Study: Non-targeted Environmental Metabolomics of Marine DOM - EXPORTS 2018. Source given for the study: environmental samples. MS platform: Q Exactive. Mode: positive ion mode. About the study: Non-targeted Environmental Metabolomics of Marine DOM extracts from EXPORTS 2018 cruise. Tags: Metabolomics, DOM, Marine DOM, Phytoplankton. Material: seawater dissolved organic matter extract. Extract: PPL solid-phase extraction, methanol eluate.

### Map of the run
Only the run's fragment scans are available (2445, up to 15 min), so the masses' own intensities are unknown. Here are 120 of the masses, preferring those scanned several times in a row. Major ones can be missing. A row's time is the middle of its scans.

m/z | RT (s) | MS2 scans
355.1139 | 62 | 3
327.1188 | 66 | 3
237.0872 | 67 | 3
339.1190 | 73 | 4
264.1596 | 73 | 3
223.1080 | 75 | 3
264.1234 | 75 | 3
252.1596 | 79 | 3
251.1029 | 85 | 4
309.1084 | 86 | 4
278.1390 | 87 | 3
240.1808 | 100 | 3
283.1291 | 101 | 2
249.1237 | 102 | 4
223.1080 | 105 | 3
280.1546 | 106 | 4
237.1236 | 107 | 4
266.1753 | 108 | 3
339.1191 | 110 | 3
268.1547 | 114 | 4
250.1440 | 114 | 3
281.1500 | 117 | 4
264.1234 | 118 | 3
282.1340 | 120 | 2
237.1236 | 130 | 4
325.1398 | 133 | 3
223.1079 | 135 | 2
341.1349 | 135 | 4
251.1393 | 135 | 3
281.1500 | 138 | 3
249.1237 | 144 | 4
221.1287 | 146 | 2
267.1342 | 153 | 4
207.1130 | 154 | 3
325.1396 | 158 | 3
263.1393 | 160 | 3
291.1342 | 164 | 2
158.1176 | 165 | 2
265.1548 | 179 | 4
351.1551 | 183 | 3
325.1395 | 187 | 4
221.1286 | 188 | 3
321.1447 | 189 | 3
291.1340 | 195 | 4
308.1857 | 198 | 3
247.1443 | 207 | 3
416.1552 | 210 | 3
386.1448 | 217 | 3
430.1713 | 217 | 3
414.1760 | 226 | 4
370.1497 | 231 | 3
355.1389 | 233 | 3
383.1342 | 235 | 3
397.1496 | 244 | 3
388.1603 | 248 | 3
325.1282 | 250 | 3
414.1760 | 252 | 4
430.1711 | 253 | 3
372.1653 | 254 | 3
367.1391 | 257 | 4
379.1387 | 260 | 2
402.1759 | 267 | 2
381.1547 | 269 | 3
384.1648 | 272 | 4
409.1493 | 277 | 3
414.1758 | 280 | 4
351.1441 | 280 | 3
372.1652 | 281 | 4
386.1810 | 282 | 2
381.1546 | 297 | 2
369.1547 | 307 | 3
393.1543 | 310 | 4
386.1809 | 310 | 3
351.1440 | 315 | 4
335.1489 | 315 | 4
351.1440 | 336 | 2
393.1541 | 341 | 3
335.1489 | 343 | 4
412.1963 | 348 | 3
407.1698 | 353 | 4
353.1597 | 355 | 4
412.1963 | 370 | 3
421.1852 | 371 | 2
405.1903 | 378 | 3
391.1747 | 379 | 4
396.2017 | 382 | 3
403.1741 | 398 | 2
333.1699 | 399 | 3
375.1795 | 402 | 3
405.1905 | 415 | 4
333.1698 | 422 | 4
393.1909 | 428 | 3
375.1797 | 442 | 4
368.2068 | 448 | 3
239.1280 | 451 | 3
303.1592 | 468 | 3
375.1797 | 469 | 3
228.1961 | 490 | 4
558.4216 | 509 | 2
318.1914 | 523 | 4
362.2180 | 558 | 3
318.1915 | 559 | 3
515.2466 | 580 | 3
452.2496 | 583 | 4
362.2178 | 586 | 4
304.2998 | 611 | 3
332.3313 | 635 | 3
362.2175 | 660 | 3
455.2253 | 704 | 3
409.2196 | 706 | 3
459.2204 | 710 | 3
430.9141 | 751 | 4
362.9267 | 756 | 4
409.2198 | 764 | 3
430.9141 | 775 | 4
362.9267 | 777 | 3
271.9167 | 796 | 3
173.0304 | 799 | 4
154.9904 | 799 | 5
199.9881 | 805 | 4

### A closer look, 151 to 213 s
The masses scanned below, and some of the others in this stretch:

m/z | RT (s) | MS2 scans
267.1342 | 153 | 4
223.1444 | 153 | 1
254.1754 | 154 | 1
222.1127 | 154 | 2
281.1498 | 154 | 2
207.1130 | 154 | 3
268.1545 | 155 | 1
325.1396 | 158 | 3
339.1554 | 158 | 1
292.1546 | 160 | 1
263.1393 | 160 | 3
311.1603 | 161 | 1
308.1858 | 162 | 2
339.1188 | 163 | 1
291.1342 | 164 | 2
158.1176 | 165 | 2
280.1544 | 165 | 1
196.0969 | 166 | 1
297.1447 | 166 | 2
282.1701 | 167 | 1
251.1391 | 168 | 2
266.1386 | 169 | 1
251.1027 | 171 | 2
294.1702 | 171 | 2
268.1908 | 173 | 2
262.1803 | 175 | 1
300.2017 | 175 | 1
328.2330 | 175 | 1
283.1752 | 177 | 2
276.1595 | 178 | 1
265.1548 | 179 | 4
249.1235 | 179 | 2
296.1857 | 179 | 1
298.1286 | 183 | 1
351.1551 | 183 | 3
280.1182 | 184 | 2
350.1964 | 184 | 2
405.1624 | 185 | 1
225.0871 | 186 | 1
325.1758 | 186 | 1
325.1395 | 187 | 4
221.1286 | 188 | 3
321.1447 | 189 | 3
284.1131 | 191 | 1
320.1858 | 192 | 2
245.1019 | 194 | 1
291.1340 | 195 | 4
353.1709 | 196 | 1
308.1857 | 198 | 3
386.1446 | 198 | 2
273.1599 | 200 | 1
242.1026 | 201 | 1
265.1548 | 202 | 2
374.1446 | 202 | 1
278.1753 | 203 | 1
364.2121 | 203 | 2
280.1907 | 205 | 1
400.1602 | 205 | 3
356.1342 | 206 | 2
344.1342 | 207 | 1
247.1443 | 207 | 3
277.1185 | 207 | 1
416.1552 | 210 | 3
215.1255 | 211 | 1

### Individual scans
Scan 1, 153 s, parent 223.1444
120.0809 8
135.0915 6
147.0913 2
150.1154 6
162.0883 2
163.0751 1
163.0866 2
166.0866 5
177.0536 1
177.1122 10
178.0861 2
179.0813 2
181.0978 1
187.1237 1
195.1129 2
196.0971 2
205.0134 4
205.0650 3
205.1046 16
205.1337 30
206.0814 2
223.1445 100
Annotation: Composition C12H19N2O2+; not identified further. (p = 1.00).
Assigned peaks:
- 120.0809 C8H10N+
- 135.0915 C8H11N2+
- 147.0913 C9H11N2+
- 150.1154 C9H14N2+•
- 163.0751 C10H11O2+
- 163.0866 C9H11N2O+
- 166.0866 C9H12NO2+
- 178.0861 C10H12NO2+
- 179.0813 C9H11N2O2+
- 181.0978 C9H13N2O2+
- 187.1237 C12H15N2+
- 195.1129 C10H15N2O2+
- 205.1337 C12H17N2O+
- 223.1445 C12H19N2O2+ precursor

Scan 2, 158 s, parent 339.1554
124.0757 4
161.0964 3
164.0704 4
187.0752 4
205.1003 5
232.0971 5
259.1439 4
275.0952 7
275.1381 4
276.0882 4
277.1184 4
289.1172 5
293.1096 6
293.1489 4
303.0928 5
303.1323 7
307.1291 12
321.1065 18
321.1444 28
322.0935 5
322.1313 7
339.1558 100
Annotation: Composition C16H23N2O6+; not identified further. (p = 0.94).
Structure candidates for C16H22N2O6 [M+H]+, most likely first:
- Pyriferine b, C=C1CCC(OC)C(=O)C1=C(O)C1(C)NC(=O)CCC(N)C(=O)O1, p=13%
- other, p=87%
Assigned peaks:
- 124.0757 C7H10NO+
- 161.0964 C11H13O+
- 164.0704 C9H10NO2+
- 187.0752 C12H11O2+
- 232.0971 C13H14NO3+
- 259.1439 C15H19N2O2+
- 275.1381 C15H19N2O3+
- 277.1184 C14H17N2O4+
- 293.1489 C15H21N2O4+
- 307.1291 C15H19N2O5+
- 321.1444 C16H21N2O5+
- 339.1558 C16H23N2O6+ precursor

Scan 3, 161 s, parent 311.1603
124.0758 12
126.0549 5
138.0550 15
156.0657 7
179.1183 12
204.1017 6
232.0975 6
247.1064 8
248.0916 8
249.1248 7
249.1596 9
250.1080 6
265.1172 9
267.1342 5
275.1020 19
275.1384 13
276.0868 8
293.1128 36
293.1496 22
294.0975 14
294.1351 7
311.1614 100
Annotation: Composition C15H23N2O5+; not identified further. This ion alone may not settle the call. (p = 0.98).
Assigned peaks:
- 124.0758 C7H10NO+
- 126.0549 C6H8NO2+
- 138.0550 C7H8NO2+
- 156.0657 C7H10NO3+
- 179.1183 C10H15N2O+
- 204.1017 C12H14NO2+
- 232.0975 C13H14NO3+
- 248.0916 C13H14NO4+
- 249.1596 C14H21N2O2+
- 250.1080 C13H16NO4+
- 267.1342 C13H19N2O4+
- 275.1384 C15H19N2O3+
- 293.1496 C15H21N2O4+
- 311.1614 C15H23N2O5+ precursor

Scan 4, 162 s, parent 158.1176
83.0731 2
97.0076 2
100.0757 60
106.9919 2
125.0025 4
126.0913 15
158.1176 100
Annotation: Composition C8H16NO2+; not identified further. (p = 0.99).
Assigned peaks:
- 100.0757 C5H10NO+
- 126.0913 C7H12NO+
- 158.1176 C8H16NO2+ precursor

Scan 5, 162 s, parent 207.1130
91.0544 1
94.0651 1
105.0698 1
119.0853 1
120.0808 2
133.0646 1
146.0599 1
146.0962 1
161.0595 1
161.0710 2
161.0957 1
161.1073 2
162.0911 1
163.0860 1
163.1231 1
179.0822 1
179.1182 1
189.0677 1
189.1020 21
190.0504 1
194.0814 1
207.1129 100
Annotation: Composition C11H15N2O2+; not identified further. (p = 0.99).
Assigned peaks:
- 94.0651 C6H8N+
- 105.0698 C8H9+
- 119.0853 C9H11+
- 120.0808 C8H10N+
- 146.0599 C9H8NO+
- 146.0962 C10H12N+
- 161.0595 C10H9O2+
- 161.0710 C9H9N2O+
- 161.1073 C10H13N2+
- 162.0911 C10H12NO+
- 163.0860 C9H11N2O+
- 163.1231 C10H15N2+
- 179.0822 C9H11N2O2+
- 179.1182 C10H15N2O+
- 189.1020 C11H13N2O+
- 207.1129 C11H15N2O2+ precursor

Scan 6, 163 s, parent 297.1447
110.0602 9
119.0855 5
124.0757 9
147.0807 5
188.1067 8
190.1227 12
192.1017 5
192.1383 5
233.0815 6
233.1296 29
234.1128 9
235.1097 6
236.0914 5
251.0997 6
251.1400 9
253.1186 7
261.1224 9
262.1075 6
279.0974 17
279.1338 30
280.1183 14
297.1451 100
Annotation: Composition C14H21N2O5+; not identified further. (p = 0.98).
Assigned peaks:
- 110.0602 C6H8NO+
- 119.0855 C9H11+
- 124.0757 C7H10NO+
- 147.0807 C10H11O+
- 188.1067 C12H14NO+
- 190.1227 C12H16NO+
- 192.1017 C11H14NO2+
- 192.1383 C12H18NO+
- 233.0815 C13H13O4+
- 233.1296 C13H17N2O2+
- 234.1128 C13H16NO3+
- 236.0914 C12H14NO4+
- 251.1400 C13H19N2O3+
- 253.1186 C12H17N2O4+
- 262.1075 C14H16NO4+
- 279.1338 C14H19N2O4+
- 280.1183 C14H18NO5+
- 297.1451 C14H21N2O5+ precursor

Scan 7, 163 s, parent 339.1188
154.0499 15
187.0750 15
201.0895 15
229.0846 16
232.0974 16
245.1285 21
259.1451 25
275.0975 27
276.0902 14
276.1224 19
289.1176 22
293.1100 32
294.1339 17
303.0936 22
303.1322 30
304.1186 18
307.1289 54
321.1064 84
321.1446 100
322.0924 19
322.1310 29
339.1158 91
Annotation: Mass differences fit NH3 to 322.0924. Fragments with one fitting formula: 154.0499 C7H8NO3+. No formula scored well. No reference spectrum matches.

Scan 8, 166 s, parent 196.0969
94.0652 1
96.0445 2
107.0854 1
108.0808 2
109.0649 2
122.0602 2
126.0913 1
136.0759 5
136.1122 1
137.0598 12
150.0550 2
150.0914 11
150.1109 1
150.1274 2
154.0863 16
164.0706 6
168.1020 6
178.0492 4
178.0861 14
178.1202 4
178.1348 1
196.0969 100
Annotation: Composition C10H14NO3+; not identified further. (p = 0.99).
Assigned peaks:
- 94.0652 C6H8N+
- 96.0445 C5H6NO+
- 107.0854 C8H11+
- 108.0808 C7H10N+
- 109.0649 C7H9O+
- 122.0602 C7H8NO+
- 126.0913 C7H12NO+
- 136.0759 C8H10NO+
- 137.0598 C8H9O2+
- 150.0550 C8H8NO2+
- 150.0914 C9H12NO+
- 154.0863 C8H12NO2+
- 164.0706 C9H10NO2+
- 168.1020 C9H14NO2+
- 178.0861 C10H12NO2+
- 196.0969 C10H14NO3+ precursor

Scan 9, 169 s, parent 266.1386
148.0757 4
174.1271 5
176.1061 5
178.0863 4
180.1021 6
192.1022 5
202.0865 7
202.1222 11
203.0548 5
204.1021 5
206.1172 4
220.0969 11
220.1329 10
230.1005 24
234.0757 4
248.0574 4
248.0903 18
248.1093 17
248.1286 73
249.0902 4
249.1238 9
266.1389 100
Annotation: Composition C14H20NO4+; not identified further. (p = 0.97).
Assigned peaks:
- 148.0757 C9H10NO+
- 174.1271 C12H16N+
- 176.1061 C11H14NO+
- 178.0863 C10H12NO2+
- 180.1021 C10H14NO2+
- 192.1022 C11H14NO2+
- 202.0865 C12H12NO2+
- 202.1222 C13H16NO+
- 204.1021 C12H14NO2+
- 206.1172 C12H16NO2+
- 220.0969 C12H14NO3+
- 220.1329 C13H18NO2+
- 248.1286 C14H18NO3+
- 266.1389 C14H20NO4+ precursor

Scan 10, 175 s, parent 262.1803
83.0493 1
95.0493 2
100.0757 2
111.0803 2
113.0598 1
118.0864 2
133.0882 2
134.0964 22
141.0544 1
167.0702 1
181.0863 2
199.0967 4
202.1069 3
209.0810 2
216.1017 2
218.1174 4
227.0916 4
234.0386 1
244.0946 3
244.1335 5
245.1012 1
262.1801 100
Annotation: Composition C16H24NO2+; not identified further. (p = 0.95).
Assigned peaks:
- 83.0493 C5H7O+
- 95.0493 C6H7O+
- 100.0757 C5H10NO+
- 111.0803 C7H11O+
- 113.0598 C6H9O2+
- 118.0864 C5H12NO2+
- 134.0964 C9H12N+
- 218.1174 C13H16NO2+
- 262.1801 C16H24NO2+ precursor

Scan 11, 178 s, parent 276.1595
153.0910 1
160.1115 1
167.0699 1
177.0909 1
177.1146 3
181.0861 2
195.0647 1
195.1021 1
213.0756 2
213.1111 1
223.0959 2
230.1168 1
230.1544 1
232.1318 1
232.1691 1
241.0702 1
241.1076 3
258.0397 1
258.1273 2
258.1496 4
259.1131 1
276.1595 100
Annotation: Composition C16H22NO3+; not identified further. (p = 0.97).
Assigned peaks:
- 153.0910 C9H13O2+
- 160.1115 C11H14N+
- 167.0699 C9H11O3+
- 177.0909 C11H13O2+
- 181.0861 C10H13O3+
- 195.1021 C11H15O3+
- 230.1168 C14H16NO2+
- 230.1544 C15H20NO+
- 232.1691 C15H22NO+
- 258.1496 C16H20NO2+
- 276.1595 C16H22NO3+ precursor

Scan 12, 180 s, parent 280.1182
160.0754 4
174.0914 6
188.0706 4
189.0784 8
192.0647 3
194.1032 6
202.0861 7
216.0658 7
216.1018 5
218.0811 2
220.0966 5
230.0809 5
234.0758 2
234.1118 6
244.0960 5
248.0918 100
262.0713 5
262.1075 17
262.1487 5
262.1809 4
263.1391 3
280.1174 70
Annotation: Composition C14H18NO5+; not identified further. (p = 1.00).
Assigned peaks:
- 160.0754 C10H10NO+
- 174.0914 C11H12NO+
- 202.0861 C12H12NO2+
- 216.0658 C12H10NO3+
- 216.1018 C13H14NO2+
- 220.0966 C12H14NO3+
- 230.0809 C13H12NO3+
- 234.1118 C13H16NO3+
- 244.0960 C14H14NO3+
- 248.0918 C13H14NO4+
- 262.1075 C14H16NO4+
- 280.1174 C14H18NO5+ precursor

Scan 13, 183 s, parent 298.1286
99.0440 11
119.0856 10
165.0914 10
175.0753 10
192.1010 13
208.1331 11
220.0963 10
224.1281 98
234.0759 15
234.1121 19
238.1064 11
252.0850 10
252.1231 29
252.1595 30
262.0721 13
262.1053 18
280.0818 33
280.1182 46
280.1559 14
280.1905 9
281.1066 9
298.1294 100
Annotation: Likely formula C14H19NO6 ([M+H]+, ion C14H20NO6+). (p = 0.85).
Assigned peaks:
- 99.0440 C5H7O2+
- 119.0856 C9H11+
- 165.0914 C10H13O2+
- 175.0753 C11H11O2+
- 192.1010 C11H14NO2+
- 208.1331 C12H18NO2+
- 220.0963 C12H14NO3+
- 224.1281 C12H18NO3+
- 234.0759 C12H12NO4+
- 234.1121 C13H16NO3+
- 252.1231 C13H18NO4+
- 280.1182 C14H18NO5+
- 298.1294 C14H20NO6+ precursor

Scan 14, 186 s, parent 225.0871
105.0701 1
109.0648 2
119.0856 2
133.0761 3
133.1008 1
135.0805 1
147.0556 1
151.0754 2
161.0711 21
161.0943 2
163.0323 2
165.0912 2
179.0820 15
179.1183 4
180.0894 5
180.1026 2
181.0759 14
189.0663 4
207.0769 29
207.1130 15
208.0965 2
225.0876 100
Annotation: Likely formula C10H12N2O4 ([M+H]+, ion C10H13N2O4+). (p = 0.93).
Assigned peaks:
- 105.0701 C8H9+
- 109.0648 C7H9O+
- 119.0856 C9H11+
- 133.0761 C8H9N2+
- 135.0805 C9H11O+
- 147.0556 C8H7N2O+
- 151.0754 C9H11O2+
- 161.0711 C9H9N2O+
- 179.0820 C9H11N2O2+
- 180.0894 C9H12N2O2+•
- 189.0663 C10H9N2O2+
- 207.0769 C10H11N2O3+
- 225.0876 C10H13N2O4+ precursor

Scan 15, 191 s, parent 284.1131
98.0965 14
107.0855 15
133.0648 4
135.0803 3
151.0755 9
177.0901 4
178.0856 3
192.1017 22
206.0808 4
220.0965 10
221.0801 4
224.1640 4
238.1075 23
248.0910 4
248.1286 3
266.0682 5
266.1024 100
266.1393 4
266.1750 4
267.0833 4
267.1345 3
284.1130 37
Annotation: Likely formula C13H17NO6 ([M+H]+, ion C13H18NO6+). (p = 0.94).
Assigned peaks:
- 98.0965 C6H12N+
- 107.0855 C8H11+
- 133.0648 C9H9O+
- 151.0755 C9H11O2+
- 192.1017 C11H14NO2+
- 220.0965 C12H14NO3+
- 238.1075 C12H16NO4+
- 248.0910 C13H14NO4+
- 266.1024 C13H16NO5+
- 284.1130 C13H18NO6+ precursor

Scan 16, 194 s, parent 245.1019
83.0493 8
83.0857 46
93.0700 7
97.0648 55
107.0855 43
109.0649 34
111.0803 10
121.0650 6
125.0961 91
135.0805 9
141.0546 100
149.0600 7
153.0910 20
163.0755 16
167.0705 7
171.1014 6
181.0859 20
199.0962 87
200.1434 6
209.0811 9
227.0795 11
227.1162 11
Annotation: Composition C11H17O6+; not identified further. (p = 0.99).
Assigned peaks:
- 83.0493 C5H7O+
- 83.0857 C6H11+
- 93.0700 C7H9+
- 97.0648 C6H9O+
- 107.0855 C8H11+
- 109.0649 C7H9O+
- 111.0803 C7H11O+
- 121.0650 C8H9O+
- 125.0961 C8H13O+
- 135.0805 C9H11O+
- 141.0546 C7H9O3+
- 149.0600 C9H9O2+
- 153.0910 C9H13O2+
- 163.0755 C10H11O2+
- 167.0705 C9H11O3+
- 171.1014 C9H15O3+
- 181.0859 C10H13O3+
- 199.0962 C10H15O4+
- 209.0811 C11H13O4+

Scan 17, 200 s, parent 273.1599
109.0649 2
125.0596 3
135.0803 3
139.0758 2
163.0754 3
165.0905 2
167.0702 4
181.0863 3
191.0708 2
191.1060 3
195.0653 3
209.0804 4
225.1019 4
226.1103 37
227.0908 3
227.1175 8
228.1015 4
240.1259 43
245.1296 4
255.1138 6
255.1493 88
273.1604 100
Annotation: Composition C16H21N2O2+; not identified further. (p = 1.00).
Assigned peaks:
- 225.1019 C14H13N2O+
- 226.1103 C14H14N2O+•
- 227.1175 C14H15N2O+
- 228.1015 C14H14NO2+
- 240.1259 C15H16N2O+•
- 255.1493 C16H19N2O+
- 273.1604 C16H21N2O2+ precursor

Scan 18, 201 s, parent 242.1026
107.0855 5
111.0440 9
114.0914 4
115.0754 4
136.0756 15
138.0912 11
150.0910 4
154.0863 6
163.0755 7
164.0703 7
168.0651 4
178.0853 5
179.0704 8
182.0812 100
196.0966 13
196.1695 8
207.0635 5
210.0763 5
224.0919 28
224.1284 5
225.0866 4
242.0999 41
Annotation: Likely formula C11H15NO5 ([M+H]+, ion C11H16NO5+). (p = 0.90).
Assigned peaks:
- 107.0855 C8H11+
- 111.0440 C6H7O2+
- 115.0754 C6H11O2+
- 136.0756 C8H10NO+
- 138.0912 C8H12NO+
- 154.0863 C8H12NO2+
- 163.0755 C10H11O2+
- 164.0703 C9H10NO2+
- 168.0651 C8H10NO3+
- 179.0704 C10H11O3+
- 182.0812 C9H12NO3+
- 196.0966 C10H14NO3+
- 210.0763 C10H12NO4+
- 224.0919 C11H14NO4+
- 242.0999 C11H16NO5+ precursor

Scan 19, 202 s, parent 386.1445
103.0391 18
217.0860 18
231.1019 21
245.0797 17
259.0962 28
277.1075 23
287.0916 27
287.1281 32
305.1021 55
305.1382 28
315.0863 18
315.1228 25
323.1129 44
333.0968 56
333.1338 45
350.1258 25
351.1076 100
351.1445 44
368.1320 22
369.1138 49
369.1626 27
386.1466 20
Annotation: Likely formula C17H20O9 ([M+NH4]+, ion C17H24NO9+). (p = 0.94).
Assigned peaks:
- 103.0391 C4H7O3+
- 217.0860 C13H13O3+
- 231.1019 C14H15O3+
- 259.0962 C15H15O4+
- 277.1075 C15H17O5+
- 287.0916 C16H15O5+
- 305.1021 C16H17O6+
- 315.0863 C17H15O6+
- 323.1129 C16H19O7+
- 333.0968 C17H17O7+
- 351.1076 C17H19O8+
- 386.1466 C17H24NO9+ precursor

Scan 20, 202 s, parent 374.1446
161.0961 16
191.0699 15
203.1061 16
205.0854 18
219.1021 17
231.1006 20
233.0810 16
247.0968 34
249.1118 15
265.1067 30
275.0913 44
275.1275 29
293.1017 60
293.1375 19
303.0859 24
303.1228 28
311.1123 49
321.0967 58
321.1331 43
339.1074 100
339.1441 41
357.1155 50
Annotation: Likely formula C16H20O9 ([M+NH4]+, ion C16H24NO9+). (p = 0.98).
Assigned peaks:
- 161.0961 C11H13O+
- 191.0699 C11H11O3+
- 203.1061 C13H15O2+
- 205.0854 C12H13O3+
- 219.1021 C13H15O3+
- 233.0810 C13H13O4+
- 247.0968 C14H15O4+
- 249.1118 C14H17O4+
- 265.1067 C14H17O5+
- 275.0913 C15H15O5+
- 293.1017 C15H17O6+
- 303.0859 C16H15O6+
- 311.1123 C15H19O7+
- 321.0967 C16H17O7+
- 339.1074 C16H19O8+

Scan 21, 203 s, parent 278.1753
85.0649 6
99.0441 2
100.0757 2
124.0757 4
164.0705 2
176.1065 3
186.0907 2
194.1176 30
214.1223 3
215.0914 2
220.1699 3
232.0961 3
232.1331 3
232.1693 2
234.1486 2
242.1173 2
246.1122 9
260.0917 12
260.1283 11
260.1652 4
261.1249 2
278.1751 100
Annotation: Composition C16H24NO3+; not identified further. (p = 0.91).
Assigned peaks:
- 85.0649 C5H9O+
- 99.0441 C5H7O2+
- 100.0757 C5H10NO+
- 124.0757 C7H10NO+
- 164.0705 C9H10NO2+
- 176.1065 C11H14NO+
- 194.1176 C11H16NO2+
- 214.1223 C14H16NO+
- 220.1699 C14H22NO+
- 232.1331 C14H18NO2+
- 232.1693 C15H22NO+
- 234.1486 C14H20NO2+
- 260.1652 C16H22NO2+
- 278.1751 C16H24NO3+ precursor

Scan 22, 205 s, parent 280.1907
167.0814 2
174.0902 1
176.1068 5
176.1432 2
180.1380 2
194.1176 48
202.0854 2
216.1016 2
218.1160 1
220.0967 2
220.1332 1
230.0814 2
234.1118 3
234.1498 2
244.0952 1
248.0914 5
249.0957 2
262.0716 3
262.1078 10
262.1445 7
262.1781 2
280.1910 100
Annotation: Ion formula probably C16H26NO3+. (p = 0.73).
Assigned peaks:
- 176.1068 C11H14NO+
- 176.1432 C12H18N+
- 194.1176 C11H16NO2+
- 234.1498 C14H20NO2+
- 280.1910 C16H26NO3+ precursor

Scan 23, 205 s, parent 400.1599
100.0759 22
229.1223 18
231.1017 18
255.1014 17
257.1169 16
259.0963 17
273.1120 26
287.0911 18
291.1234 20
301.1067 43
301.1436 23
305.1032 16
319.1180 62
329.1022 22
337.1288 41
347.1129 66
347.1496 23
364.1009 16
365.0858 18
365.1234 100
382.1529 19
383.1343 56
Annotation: Composition C18H26NO9+; not identified further. (p = 1.00).
Assigned peaks:
- 229.1223 C15H17O2+
- 231.1017 C14H15O3+
- 255.1014 C16H15O3+
- 257.1169 C16H17O3+
- 259.0963 C15H15O4+
- 273.1120 C16H17O4+
- 287.0911 C16H15O5+
- 291.1234 C16H19O5+
- 301.1067 C17H17O5+
- 305.1032 C16H17O6+
- 319.1180 C17H19O6+
- 329.1022 C18H17O6+
- 337.1288 C17H21O7+
- 347.1129 C18H19O7+
- 365.1234 C18H21O8+
- 383.1343 C18H23O9+

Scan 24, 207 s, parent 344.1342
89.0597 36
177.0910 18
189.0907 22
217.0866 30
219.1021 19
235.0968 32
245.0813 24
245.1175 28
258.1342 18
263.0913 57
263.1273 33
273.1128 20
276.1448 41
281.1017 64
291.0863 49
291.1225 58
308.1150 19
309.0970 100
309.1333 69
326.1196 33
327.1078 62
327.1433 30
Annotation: Composition C15H22NO8+; not identified further. (p = 0.99).
Assigned peaks:
- 89.0597 C4H9O2+
- 177.0910 C11H13O2+
- 189.0907 C12H13O2+
- 217.0866 C13H13O3+
- 219.1021 C13H15O3+
- 235.0968 C13H15O4+
- 245.0813 C14H13O4+
- 258.1342 C12H20NO5+
- 263.0913 C14H15O5+
- 281.1017 C14H17O6+
- 291.0863 C15H15O6+
- 309.0970 C15H17O7+
- 327.1078 C15H19O8+

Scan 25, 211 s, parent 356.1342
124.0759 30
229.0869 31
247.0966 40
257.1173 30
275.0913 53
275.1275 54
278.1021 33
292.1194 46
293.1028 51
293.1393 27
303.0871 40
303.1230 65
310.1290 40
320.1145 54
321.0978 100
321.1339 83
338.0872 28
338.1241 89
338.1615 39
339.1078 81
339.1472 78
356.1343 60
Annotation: Composition C16H22NO8+; not identified further. (p = 0.94).
Assigned peaks:
- 229.0869 C14H13O3+
- 247.0966 C14H15O4+
- 275.0913 C15H15O5+
- 278.1021 C14H16NO5+
- 293.1028 C15H17O6+
- 303.0871 C16H15O6+
- 310.1290 C15H20NO6+
- 321.0978 C16H17O7+
- 338.1241 C16H20NO7+
- 339.1078 C16H19O8+
- 356.1343 C16H22NO8+ precursor

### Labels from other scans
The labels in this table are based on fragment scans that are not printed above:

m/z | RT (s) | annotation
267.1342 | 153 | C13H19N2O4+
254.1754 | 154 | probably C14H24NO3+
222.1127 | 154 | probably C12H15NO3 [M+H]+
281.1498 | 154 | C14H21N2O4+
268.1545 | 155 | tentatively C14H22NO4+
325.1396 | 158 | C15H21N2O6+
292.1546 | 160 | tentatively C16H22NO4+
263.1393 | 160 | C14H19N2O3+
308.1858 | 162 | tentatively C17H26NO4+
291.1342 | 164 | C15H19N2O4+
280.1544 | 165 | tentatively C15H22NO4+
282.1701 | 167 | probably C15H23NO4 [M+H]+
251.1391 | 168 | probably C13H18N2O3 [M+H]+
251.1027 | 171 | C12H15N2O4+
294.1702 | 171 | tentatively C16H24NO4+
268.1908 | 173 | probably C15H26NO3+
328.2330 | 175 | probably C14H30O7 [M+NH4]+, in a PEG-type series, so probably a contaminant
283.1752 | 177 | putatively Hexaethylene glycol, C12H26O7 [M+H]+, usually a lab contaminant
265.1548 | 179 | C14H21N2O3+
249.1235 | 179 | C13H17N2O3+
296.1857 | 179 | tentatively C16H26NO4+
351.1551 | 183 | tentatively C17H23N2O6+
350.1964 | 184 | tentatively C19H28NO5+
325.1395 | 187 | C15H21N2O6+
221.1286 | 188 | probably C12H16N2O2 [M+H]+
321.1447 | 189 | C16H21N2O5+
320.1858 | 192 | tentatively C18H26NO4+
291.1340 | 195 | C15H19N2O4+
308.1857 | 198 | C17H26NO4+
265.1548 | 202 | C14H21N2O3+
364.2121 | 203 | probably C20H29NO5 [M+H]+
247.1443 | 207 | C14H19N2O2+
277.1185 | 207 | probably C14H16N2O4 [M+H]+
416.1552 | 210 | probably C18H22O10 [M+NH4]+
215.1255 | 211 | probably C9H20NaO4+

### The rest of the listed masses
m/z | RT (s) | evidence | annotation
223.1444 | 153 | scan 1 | C12H19N2O2+
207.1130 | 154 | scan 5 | C11H15N2O2+
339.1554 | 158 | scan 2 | C16H23N2O6+
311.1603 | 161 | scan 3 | probably C15H23N2O5+
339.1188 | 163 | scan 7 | not assigned
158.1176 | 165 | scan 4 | C8H16NO2+
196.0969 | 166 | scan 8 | C10H14NO3+
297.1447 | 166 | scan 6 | C14H21N2O5+
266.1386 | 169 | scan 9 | C14H20NO4+
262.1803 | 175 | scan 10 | C16H24NO2+
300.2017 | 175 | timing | probably [M+NH4]+ of the molecule that gives 283.1752 (putatively Hexaethylene glycol), usually a lab contaminant
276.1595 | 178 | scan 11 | C16H22NO3+
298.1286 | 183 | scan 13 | probably C14H19NO6 [M+H]+
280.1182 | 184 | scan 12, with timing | probably [M+H-H2O]+ of the molecule that gives 298.1286 (C14H19NO6)
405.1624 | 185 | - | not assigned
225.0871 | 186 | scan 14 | probably C10H12N2O4 [M+H]+
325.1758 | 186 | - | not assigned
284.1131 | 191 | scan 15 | probably C13H17NO6 [M+H]+
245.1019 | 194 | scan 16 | C11H17O6+
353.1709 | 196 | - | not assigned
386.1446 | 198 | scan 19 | probably C17H20O9 [M+NH4]+
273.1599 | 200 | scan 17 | C16H21N2O2+
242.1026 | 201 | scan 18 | probably C11H15NO5 [M+H]+
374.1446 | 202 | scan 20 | probably C16H20O9 [M+NH4]+
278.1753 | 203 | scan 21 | C16H24NO3+
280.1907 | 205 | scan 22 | tentatively C16H26NO3+
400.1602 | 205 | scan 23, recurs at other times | C18H26NO9+ (perhaps background, or a peak's tail)
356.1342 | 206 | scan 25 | C16H22NO8+
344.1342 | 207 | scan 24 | C15H22NO8+

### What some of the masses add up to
- At 177 s, 2 masses probably come from one molecule, putatively Hexaethylene glycol (C12H26O7), usually a lab contaminant: 283.1752 [M+H]+ and 300.2017 [M+NH4]+.
- At 183 s, 2 masses probably come from one molecule, C14H19NO6: 298.1286 [M+H]+ and 280.1182 [M+H-H2O]+.